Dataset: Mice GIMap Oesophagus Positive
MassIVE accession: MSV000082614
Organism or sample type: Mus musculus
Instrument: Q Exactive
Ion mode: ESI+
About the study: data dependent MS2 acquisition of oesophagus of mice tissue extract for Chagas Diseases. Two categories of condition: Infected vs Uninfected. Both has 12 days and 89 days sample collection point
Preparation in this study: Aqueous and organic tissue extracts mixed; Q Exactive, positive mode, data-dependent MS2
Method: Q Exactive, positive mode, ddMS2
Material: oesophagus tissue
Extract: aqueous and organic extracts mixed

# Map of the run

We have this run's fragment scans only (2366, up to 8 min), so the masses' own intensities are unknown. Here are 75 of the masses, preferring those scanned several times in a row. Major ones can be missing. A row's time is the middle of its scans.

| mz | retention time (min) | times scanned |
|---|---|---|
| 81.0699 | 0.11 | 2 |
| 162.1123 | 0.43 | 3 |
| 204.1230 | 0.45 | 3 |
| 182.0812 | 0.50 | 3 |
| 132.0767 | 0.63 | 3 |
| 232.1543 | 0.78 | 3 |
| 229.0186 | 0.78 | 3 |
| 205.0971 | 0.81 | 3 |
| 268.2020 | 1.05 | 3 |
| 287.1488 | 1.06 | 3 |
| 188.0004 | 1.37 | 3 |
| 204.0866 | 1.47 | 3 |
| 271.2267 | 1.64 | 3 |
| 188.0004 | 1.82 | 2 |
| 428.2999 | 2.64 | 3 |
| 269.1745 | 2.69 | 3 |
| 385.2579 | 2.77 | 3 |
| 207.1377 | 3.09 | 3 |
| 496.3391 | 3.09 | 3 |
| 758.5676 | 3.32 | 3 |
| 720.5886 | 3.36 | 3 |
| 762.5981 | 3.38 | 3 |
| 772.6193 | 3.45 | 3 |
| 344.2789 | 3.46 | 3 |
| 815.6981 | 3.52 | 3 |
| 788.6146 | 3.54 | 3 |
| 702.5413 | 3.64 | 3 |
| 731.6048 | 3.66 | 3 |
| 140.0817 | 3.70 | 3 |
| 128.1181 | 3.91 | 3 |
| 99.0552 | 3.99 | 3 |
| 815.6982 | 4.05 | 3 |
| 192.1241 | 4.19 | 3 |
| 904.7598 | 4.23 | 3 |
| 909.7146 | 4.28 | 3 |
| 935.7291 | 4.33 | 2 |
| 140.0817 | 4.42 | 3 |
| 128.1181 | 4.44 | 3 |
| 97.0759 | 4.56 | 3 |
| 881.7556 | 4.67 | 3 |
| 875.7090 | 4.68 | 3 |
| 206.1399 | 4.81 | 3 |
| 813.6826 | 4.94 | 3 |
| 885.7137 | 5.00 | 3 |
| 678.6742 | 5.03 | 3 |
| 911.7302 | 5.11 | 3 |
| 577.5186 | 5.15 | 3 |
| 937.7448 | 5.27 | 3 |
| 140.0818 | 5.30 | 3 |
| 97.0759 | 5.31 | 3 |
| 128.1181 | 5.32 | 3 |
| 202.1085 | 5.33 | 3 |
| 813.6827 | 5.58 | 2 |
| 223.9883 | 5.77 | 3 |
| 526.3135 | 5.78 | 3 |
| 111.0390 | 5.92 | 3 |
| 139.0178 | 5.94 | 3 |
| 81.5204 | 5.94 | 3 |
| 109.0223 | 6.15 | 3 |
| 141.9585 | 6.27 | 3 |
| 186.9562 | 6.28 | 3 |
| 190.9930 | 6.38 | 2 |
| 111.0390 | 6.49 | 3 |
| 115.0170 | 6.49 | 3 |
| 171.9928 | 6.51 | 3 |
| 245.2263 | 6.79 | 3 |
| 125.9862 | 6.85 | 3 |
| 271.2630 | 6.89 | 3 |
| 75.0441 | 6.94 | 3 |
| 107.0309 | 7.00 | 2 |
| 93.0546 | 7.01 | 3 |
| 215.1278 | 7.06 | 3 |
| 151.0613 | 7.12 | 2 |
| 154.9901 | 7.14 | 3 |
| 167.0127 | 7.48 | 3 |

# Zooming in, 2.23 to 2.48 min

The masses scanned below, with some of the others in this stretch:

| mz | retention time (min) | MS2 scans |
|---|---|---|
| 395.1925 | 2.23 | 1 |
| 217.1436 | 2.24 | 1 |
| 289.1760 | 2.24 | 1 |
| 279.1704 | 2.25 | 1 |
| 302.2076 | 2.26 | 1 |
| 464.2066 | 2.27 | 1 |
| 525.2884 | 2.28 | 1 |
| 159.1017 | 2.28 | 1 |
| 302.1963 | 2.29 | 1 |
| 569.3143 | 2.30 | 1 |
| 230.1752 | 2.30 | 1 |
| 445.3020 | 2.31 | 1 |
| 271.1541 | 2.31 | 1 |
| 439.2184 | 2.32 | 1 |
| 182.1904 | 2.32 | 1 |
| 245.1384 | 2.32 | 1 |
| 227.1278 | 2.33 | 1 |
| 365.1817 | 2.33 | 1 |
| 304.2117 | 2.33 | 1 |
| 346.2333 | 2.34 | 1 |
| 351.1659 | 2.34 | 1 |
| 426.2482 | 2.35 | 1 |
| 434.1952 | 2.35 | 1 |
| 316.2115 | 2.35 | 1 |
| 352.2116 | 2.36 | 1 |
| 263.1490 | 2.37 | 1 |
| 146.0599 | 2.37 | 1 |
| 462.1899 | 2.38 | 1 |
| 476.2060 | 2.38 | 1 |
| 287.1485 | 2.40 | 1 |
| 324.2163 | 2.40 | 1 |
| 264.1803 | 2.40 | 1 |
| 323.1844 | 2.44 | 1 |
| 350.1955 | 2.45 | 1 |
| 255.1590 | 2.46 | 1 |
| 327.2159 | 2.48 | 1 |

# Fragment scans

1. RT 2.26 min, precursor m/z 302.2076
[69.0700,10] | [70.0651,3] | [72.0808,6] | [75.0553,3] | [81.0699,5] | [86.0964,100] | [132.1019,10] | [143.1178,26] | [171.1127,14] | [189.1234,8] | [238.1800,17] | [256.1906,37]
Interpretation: Ion C14H28N3O4+, likely [M+H]+ of C14H27N3O4; structure open. Confidence 0.92.
Peak assignments: 189.1234: C8H17N2O3+ | 171.1127: C8H15N2O2+ | 143.1178: C7H15N2O+ | 132.1019: C6H14NO2+ | 86.0964: C5H12N+ | 81.0699: C6H9+ | 72.0808: C4H10N+ | 69.0700: C5H9+
Possible structures for C14H27N3O4 [M+H]+ (probability): 0.17 Gly-Ile-Ile, CCC(C)C(NC(=O)C(NC(=O)CN)C(C)CC)C(=O)O | 0.05 Gly-Leu-Ile, CCC(C)C(NC(=O)C(CC(C)C)NC(=O)CN)C(=O)O | 0.04 Gly-Ile-Leu, CCC(C)C(NC(=O)CN)C(=O)NC(CC(C)C)C(=O)O | 0.74 other

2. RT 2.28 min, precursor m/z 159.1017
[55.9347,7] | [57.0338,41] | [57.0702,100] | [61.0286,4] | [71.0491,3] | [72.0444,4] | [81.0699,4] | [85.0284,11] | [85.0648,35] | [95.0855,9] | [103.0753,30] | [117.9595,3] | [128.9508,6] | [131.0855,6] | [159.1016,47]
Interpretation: Composition C8H15O3+; not identified further. Confidence 0.99.
Peak assignments: 159.1016: C8H15O3+ precursor | 103.0753: C5H11O2+ | 95.0855: C7H11+ | 85.0648: C5H9O+ | 85.0284: C4H5O2+ | 61.0286: C2H5O2+ | 57.0702: C4H9+ | 57.0338: C3H5O+
Possible structures (probability): 0.18 3-oxopropyl 3-methylbutanoate, CC(C)CC(=O)OCCC=O as [M+H]+ | 0.07 3-(3-methylbutyryl)-glycerol, CC(C)CC(=O)OCC(O)CO as [M+H-H2O]+ | 0.05 pentanoic acid 2,3-dihydroxy-propyl ester, CCCCC(=O)OCC(O)CO as [M+H-H2O]+ | 0.70 other

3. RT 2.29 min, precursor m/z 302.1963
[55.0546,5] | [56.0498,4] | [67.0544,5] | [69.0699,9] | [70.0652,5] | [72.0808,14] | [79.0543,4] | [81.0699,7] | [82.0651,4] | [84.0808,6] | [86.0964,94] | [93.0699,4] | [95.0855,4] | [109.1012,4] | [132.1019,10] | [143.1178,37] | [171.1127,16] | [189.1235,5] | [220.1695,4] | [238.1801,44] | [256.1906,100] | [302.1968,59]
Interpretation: Ion C15H28NO5+, likely [M+H]+ of C15H27NO5; structure open. Confidence 0.71.
Peak assignments: 302.1968: C15H28NO5+ precursor | 256.1906: C14H26NO3+ | 238.1801: C14H24NO2+ | 220.1695: C14H22NO+ | 132.1019: C6H14NO2+ | 109.1012: C8H13+ | 86.0964: C5H12N+ | 84.0808: C5H10N+ | 82.0651: C5H8N+ | 81.0699: C6H9+ | 79.0543: C6H7+ | 72.0808: C4H10N+ | 70.0652: C4H8N+ | 69.0699: C5H9+ | 67.0544: C5H7+ | 55.0546: C4H7+

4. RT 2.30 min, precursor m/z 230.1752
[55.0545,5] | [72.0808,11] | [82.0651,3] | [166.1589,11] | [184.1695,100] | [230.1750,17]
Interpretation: Ion C12H24NO3+, likely [M+H]+ of C12H23NO3; structure open. Confidence 0.82. Class: Carboxylic acids and derivatives.
Peak assignments: 230.1750: C12H24NO3+ precursor | 184.1695: C11H22NO+ | 166.1589: C11H20N+ | 72.0808: C4H10N+ | 55.0545: C4H7+

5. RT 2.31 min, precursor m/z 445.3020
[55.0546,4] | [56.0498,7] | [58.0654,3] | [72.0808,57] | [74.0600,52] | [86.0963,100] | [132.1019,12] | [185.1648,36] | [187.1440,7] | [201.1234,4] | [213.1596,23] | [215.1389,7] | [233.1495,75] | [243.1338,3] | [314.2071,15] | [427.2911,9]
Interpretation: Ion C21H41N4O6+, likely [M+H]+ of C21H40N4O6; structure open. Confidence 0.99.
Peak assignments: 427.2911: C21H39N4O5+ | 314.2071: C15H28N3O4+ | 233.1495: C10H21N2O4+ | 215.1389: C10H19N2O3+ | 213.1596: C11H21N2O2+ | 187.1440: C9H19N2O2+ | 185.1648: C10H21N2O+ | 132.1019: C6H14NO2+ | 86.0963: C5H12N+ | 74.0600: C3H8NO+ | 72.0808: C4H10N+ | 56.0498: C3H6N+

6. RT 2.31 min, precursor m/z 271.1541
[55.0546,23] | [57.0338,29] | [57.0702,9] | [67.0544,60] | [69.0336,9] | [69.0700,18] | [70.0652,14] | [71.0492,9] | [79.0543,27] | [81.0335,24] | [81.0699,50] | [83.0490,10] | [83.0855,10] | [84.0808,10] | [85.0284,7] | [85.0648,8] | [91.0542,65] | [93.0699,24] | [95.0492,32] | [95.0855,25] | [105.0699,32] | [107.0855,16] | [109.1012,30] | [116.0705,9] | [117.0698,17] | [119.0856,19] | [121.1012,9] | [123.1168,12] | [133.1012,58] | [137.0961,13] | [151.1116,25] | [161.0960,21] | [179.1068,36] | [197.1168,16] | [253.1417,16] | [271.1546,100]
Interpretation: Precursor ion composition C14H23O5+; no structure assigned.
Peak assignments: 271.1546: C14H23O5+ precursor | 197.1168: C11H17O3+ | 179.1068: C11H15O2+ | 161.0960: C11H13O+ | 151.1116: C10H15O+ | 137.0961: C9H13O+ | 133.1012: C10H13+ | 123.1168: C9H15+ | 119.0856: C9H11+ | 117.0698: C9H9+ | 109.1012: C8H13+ | 107.0855: C8H11+ | 105.0699: C8H9+ | 95.0855: C7H11+ | 95.0492: C6H7O+ | 93.0699: C7H9+ | 91.0542: C7H7+ | 85.0648: C5H9O+ | 85.0284: C4H5O2+ | 83.0855: C6H11+ | 83.0490: C5H7O+ | 81.0699: C6H9+ | 81.0335: C5H5O+ | 79.0543: C6H7+ | 71.0492: C4H7O+ | 69.0700: C5H9+ | 69.0336: C4H5O+ | 67.0544: C5H7+ | 57.0702: C4H9+ | 57.0338: C3H5O+ | 55.0546: C4H7+

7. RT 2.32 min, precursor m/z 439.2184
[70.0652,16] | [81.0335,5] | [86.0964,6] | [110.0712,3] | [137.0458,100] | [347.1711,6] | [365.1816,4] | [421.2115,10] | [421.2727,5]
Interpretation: Ranked ion formulas (unconfirmed): C20H31N4O7+, score 0.74. Top candidate: [M+H]+ of C20H30N4O7. If C20H31N4O7+: assigned product ions: 365.1816 C17H25N4O5+, 347.1711 C17H23N4O4+, 137.0458 C5H5N4O+, 86.0964 C5H12N+, 81.0335 C5H5O+, 70.0652 C4H8N+. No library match.

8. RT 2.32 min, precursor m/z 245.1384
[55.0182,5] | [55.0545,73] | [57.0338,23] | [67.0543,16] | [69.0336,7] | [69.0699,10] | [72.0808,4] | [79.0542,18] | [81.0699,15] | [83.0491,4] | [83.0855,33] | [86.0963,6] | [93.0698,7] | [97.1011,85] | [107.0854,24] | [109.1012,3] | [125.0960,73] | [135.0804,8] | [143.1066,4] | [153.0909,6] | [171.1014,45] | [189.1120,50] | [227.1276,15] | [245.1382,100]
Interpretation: Composition C12H21O5+; not identified further. Confidence 1.00.
Peak assignments: 245.1382: C12H21O5+ precursor | 227.1276: C12H19O4+ | 189.1120: C9H17O4+ | 171.1014: C9H15O3+ | 153.0909: C9H13O2+ | 143.1066: C8H15O2+ | 135.0804: C9H11O+ | 125.0960: C8H13O+ | 107.0854: C8H11+ | 97.1011: C7H13+ | 93.0698: C7H9+ | 83.0855: C6H11+ | 83.0491: C5H7O+ | 81.0699: C6H9+ | 79.0542: C6H7+ | 69.0699: C5H9+ | 69.0336: C4H5O+ | 67.0543: C5H7+ | 57.0338: C3H5O+ | 55.0545: C4H7+ | 55.0182: C3H3O+

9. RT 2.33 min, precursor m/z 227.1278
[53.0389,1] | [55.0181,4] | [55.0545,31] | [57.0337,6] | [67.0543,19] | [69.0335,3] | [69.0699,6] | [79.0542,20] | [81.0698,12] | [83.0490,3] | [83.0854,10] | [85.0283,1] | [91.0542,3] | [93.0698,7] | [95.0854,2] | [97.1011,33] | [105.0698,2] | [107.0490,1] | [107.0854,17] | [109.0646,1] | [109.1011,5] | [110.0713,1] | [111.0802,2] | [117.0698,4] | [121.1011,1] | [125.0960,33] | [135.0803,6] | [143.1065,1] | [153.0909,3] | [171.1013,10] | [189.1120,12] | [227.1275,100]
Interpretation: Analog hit: Azelaic acid | O=C(O)CCCCCCCC(=O)O | [M+H-H2O]+ | delta +56.0262 | +C3H4O. (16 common, 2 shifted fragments) That gives C12H19O4+. The formula is firmer than the structure.
Peak assignments: 227.1275: C12H19O4+ precursor | 171.1013: C9H15O3+ | 135.0803: C9H11O+ | 125.0960: C8H13O+ | 111.0802: C7H11O+ | 109.0646: C7H9O+ | 107.0854: C8H11+ | 105.0698: C8H9+ | 97.1011: C7H13+ | 95.0854: C7H11+ | 93.0698: C7H9+ | 91.0542: C7H7+ | 83.0854: C6H11+ | 83.0490: C5H7O+ | 81.0698: C6H9+ | 79.0542: C6H7+ | 69.0699: C5H9+ | 69.0335: C4H5O+ | 67.0543: C5H7+ | 57.0337: C3H5O+ | 55.0545: C4H7+ | 55.0181: C3H3O+ | 53.0389: C4H5+

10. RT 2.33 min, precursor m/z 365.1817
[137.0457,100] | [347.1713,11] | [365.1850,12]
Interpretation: Ion C17H25N4O5+, likely [M+H]+ of C17H24N4O5; structure open. Confidence 0.96. Class: Purine nucleosides.
Peak assignments: 365.1850: C17H25N4O5+ precursor | 347.1713: C17H23N4O4+ | 137.0457: C5H5N4O+

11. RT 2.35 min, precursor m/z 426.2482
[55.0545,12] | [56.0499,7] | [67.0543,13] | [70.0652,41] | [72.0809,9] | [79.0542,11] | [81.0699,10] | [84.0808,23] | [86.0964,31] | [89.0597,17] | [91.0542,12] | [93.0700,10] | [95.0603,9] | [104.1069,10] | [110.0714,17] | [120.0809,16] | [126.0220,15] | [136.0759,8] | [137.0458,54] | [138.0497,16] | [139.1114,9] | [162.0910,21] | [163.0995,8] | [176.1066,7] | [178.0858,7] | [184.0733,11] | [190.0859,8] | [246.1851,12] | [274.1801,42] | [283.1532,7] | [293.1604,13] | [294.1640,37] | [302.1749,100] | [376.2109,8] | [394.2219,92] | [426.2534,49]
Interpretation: Losses from the precursor: CH4O to 394.2219, C6H12O6 to 246.1851. Low-mass fragments fit 139.1114 C9H15O+, 137.0458 C5H5N4O+, 136.0759 C8H10NO+, 120.0809 C8H10N+, 110.0714 C5H8N3+, 104.1069 C5H14NO+, 95.0603 C5H7N2+, 93.0700 C7H9+, 91.0542 C7H7+, 89.0597 C4H9O2+, 86.0964 C5H12N+, 84.0808 C5H10N+, 81.0699 C6H9+, 79.0542 C6H7+, 72.0809 C4H10N+, 70.0652 C4H8N+, 67.0543 C5H7+, 56.0499 C3H6N+, 55.0545 C4H7+. Commonly read as 120.0809 (phenylalanine immonium), 110.0714 (histidine immonium), 89.0597 (polyethylene glycol unit), though other structures fit. No confident formula. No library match.

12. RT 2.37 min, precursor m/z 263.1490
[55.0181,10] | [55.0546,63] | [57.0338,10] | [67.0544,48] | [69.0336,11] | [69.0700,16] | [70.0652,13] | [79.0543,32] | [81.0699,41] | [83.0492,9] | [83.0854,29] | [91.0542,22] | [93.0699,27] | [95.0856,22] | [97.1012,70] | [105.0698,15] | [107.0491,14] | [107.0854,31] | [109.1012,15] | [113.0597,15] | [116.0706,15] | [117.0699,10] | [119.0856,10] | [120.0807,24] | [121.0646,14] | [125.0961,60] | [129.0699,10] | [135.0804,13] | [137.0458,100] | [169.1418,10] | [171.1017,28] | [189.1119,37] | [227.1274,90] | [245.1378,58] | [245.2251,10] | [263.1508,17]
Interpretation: Losses from the precursor: H2O to 245.1378, 2 H2O to 227.1274, C6H12O6 to 83.0854. Low-mass fragments fit 171.1017 C9H15O3+, 137.0458 C5H5N4O+, 125.0961 C8H13O+, 120.0807 C8H10N+, 116.0706 C5H10NO2+, 113.0597 C6H9O2+, 109.1012 C8H13+, 97.1012 C7H13+, 95.0856 C7H11+, 83.0854 C6H11+, 83.0492 C5H7O+, 81.0699 C6H9+, 70.0652 C4H8N+, 69.0700 C5H9+, 69.0336 C4H5O+, 67.0544 C5H7+, 57.0338 C3H5O+, 55.0546 C4H7+, 55.0181 C3H3O+. Commonly read as 120.0807 (phenylalanine immonium), though other structures fit. No confident formula. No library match.

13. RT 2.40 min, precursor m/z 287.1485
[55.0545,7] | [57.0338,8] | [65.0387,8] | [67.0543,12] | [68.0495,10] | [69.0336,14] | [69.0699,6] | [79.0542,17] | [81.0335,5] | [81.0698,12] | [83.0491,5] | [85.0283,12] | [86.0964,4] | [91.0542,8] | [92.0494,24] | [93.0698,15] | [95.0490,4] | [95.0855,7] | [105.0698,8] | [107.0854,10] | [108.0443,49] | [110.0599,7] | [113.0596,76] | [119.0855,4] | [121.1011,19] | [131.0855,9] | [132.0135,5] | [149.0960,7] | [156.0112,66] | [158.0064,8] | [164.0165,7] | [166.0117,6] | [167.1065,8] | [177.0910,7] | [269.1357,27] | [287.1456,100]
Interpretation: Losses from the precursor: C6H12O6 to 107.0854. Low-mass fragments fit 149.0960 C10H13O+, 119.0855 C9H11+, 113.0596 C6H9O2+, 110.0599 C6H8NO+, 108.0443 C6H6NO+, 107.0854 C8H11+, 105.0698 C8H9+, 95.0855 C7H11+, 95.0490 C6H7O+, 93.0698 C7H9+, 92.0494 C6H6N+, 91.0542 C7H7+, 86.0964 C5H12N+, 85.0283 C4H5O2+, 83.0491 C5H7O+, 81.0698 C6H9+, 81.0335 C5H5O+, 79.0542 C6H7+, 69.0699 C5H9+, 69.0336 C4H5O+, 68.0495 C4H6N+, 67.0543 C5H7+, 65.0387 C5H5+, 57.0338 C3H5O+, 55.0545 C4H7+. No confident formula. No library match.

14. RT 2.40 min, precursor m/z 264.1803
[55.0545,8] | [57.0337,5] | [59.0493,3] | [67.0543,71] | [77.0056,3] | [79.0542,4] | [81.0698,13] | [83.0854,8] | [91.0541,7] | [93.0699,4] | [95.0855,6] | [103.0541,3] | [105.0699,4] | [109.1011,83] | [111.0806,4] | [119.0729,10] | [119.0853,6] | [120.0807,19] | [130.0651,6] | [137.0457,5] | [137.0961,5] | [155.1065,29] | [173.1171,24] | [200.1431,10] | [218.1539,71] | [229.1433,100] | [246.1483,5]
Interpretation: Tentatively the lipid MG 9:1;O (C12H22O5, [M+NH4]+). Confidence 0.53.
Peak assignments: 229.1433: C12H21O4+ | 173.1171: C9H17O3+ | 155.1065: C9H15O2+ | 137.0961: C9H13O+ | 119.0853: C9H11+ | 109.1011: C8H13+ | 105.0699: C8H9+ | 95.0855: C7H11+ | 93.0699: C7H9+ | 91.0541: C7H7+ | 83.0854: C6H11+ | 81.0698: C6H9+ | 79.0542: C6H7+ | 67.0543: C5H7+ | 57.0337: C3H5O+ | 55.0545: C4H7+

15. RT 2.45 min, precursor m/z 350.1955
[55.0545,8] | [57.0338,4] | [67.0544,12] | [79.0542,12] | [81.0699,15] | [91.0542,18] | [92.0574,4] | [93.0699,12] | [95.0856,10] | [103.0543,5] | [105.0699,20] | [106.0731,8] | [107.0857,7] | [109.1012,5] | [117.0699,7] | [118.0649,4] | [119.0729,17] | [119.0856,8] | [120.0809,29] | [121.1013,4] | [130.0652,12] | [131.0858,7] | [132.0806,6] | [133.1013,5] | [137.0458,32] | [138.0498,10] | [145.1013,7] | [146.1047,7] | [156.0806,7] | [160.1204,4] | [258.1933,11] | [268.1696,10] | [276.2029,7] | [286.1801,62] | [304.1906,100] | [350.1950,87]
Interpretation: Ion C19H28NO5+, likely [M+H]+ of C19H27NO5; structure open. Confidence 0.83.
Peak assignments: 350.1950: C19H28NO5+ precursor | 304.1906: C18H26NO3+ | 286.1801: C18H24NO2+ | 268.1696: C18H22NO+ | 156.0806: C11H10N+ | 145.1013: C11H13+ | 133.1013: C10H13+ | 132.0806: C9H10N+ | 131.0858: C10H11+ | 130.0652: C9H8N+ | 120.0809: C8H10N+ | 119.0856: C9H11+ | 119.0729: C8H9N+• | 118.0649: C8H8N+ | 117.0699: C9H9+ | 109.1012: C8H13+ | 107.0857: C8H11+ | 105.0699: C8H9+ | 103.0543: C8H7+ | 95.0856: C7H11+ | 93.0699: C7H9+ | 91.0542: C7H7+ | 81.0699: C6H9+ | 79.0542: C6H7+ | 67.0544: C5H7+ | 57.0338: C3H5O+ | 55.0545: C4H7+

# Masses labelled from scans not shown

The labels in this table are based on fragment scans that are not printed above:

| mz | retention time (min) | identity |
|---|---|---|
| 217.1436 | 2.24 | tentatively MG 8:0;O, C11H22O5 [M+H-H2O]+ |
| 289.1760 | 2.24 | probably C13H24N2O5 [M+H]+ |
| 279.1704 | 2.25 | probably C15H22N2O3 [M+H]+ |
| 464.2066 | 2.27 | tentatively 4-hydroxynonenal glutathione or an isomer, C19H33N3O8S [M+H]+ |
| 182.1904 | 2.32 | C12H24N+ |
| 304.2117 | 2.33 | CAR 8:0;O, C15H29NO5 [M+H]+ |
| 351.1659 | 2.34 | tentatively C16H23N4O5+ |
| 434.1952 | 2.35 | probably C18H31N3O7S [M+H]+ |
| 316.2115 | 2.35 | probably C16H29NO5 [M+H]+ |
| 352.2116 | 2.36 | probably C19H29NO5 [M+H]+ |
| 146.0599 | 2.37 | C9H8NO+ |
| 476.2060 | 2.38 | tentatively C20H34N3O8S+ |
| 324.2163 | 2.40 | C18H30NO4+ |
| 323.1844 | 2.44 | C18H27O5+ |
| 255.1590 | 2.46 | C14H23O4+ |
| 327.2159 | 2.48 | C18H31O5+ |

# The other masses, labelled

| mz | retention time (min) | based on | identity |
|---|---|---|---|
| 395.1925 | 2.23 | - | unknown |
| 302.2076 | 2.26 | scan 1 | probably C14H27N3O4 [M+H]+ |
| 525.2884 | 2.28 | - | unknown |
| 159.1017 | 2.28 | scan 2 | C8H15O3+ |
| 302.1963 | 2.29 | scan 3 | probably C15H27NO5 [M+H]+ |
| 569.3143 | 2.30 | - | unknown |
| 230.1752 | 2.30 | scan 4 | probably C12H23NO3 [M+H]+ |
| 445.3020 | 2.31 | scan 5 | probably C21H40N4O6 [M+H]+ |
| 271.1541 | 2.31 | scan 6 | C14H23O5+ |
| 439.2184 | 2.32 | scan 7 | unknown |
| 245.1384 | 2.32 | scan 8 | C12H21O5+ |
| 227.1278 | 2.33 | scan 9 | C12H19O4+ |
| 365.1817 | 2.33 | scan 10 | probably C17H24N4O5 [M+H]+ |
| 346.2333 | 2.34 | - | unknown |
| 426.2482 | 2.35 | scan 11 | unknown |
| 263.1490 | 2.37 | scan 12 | unknown |
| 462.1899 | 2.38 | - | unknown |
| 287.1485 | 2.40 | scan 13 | unknown |
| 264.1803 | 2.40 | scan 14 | tentatively MG 9:1;O, C12H22O5 [M+NH4]+ |
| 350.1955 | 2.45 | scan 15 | probably C19H27NO5 [M+H]+ |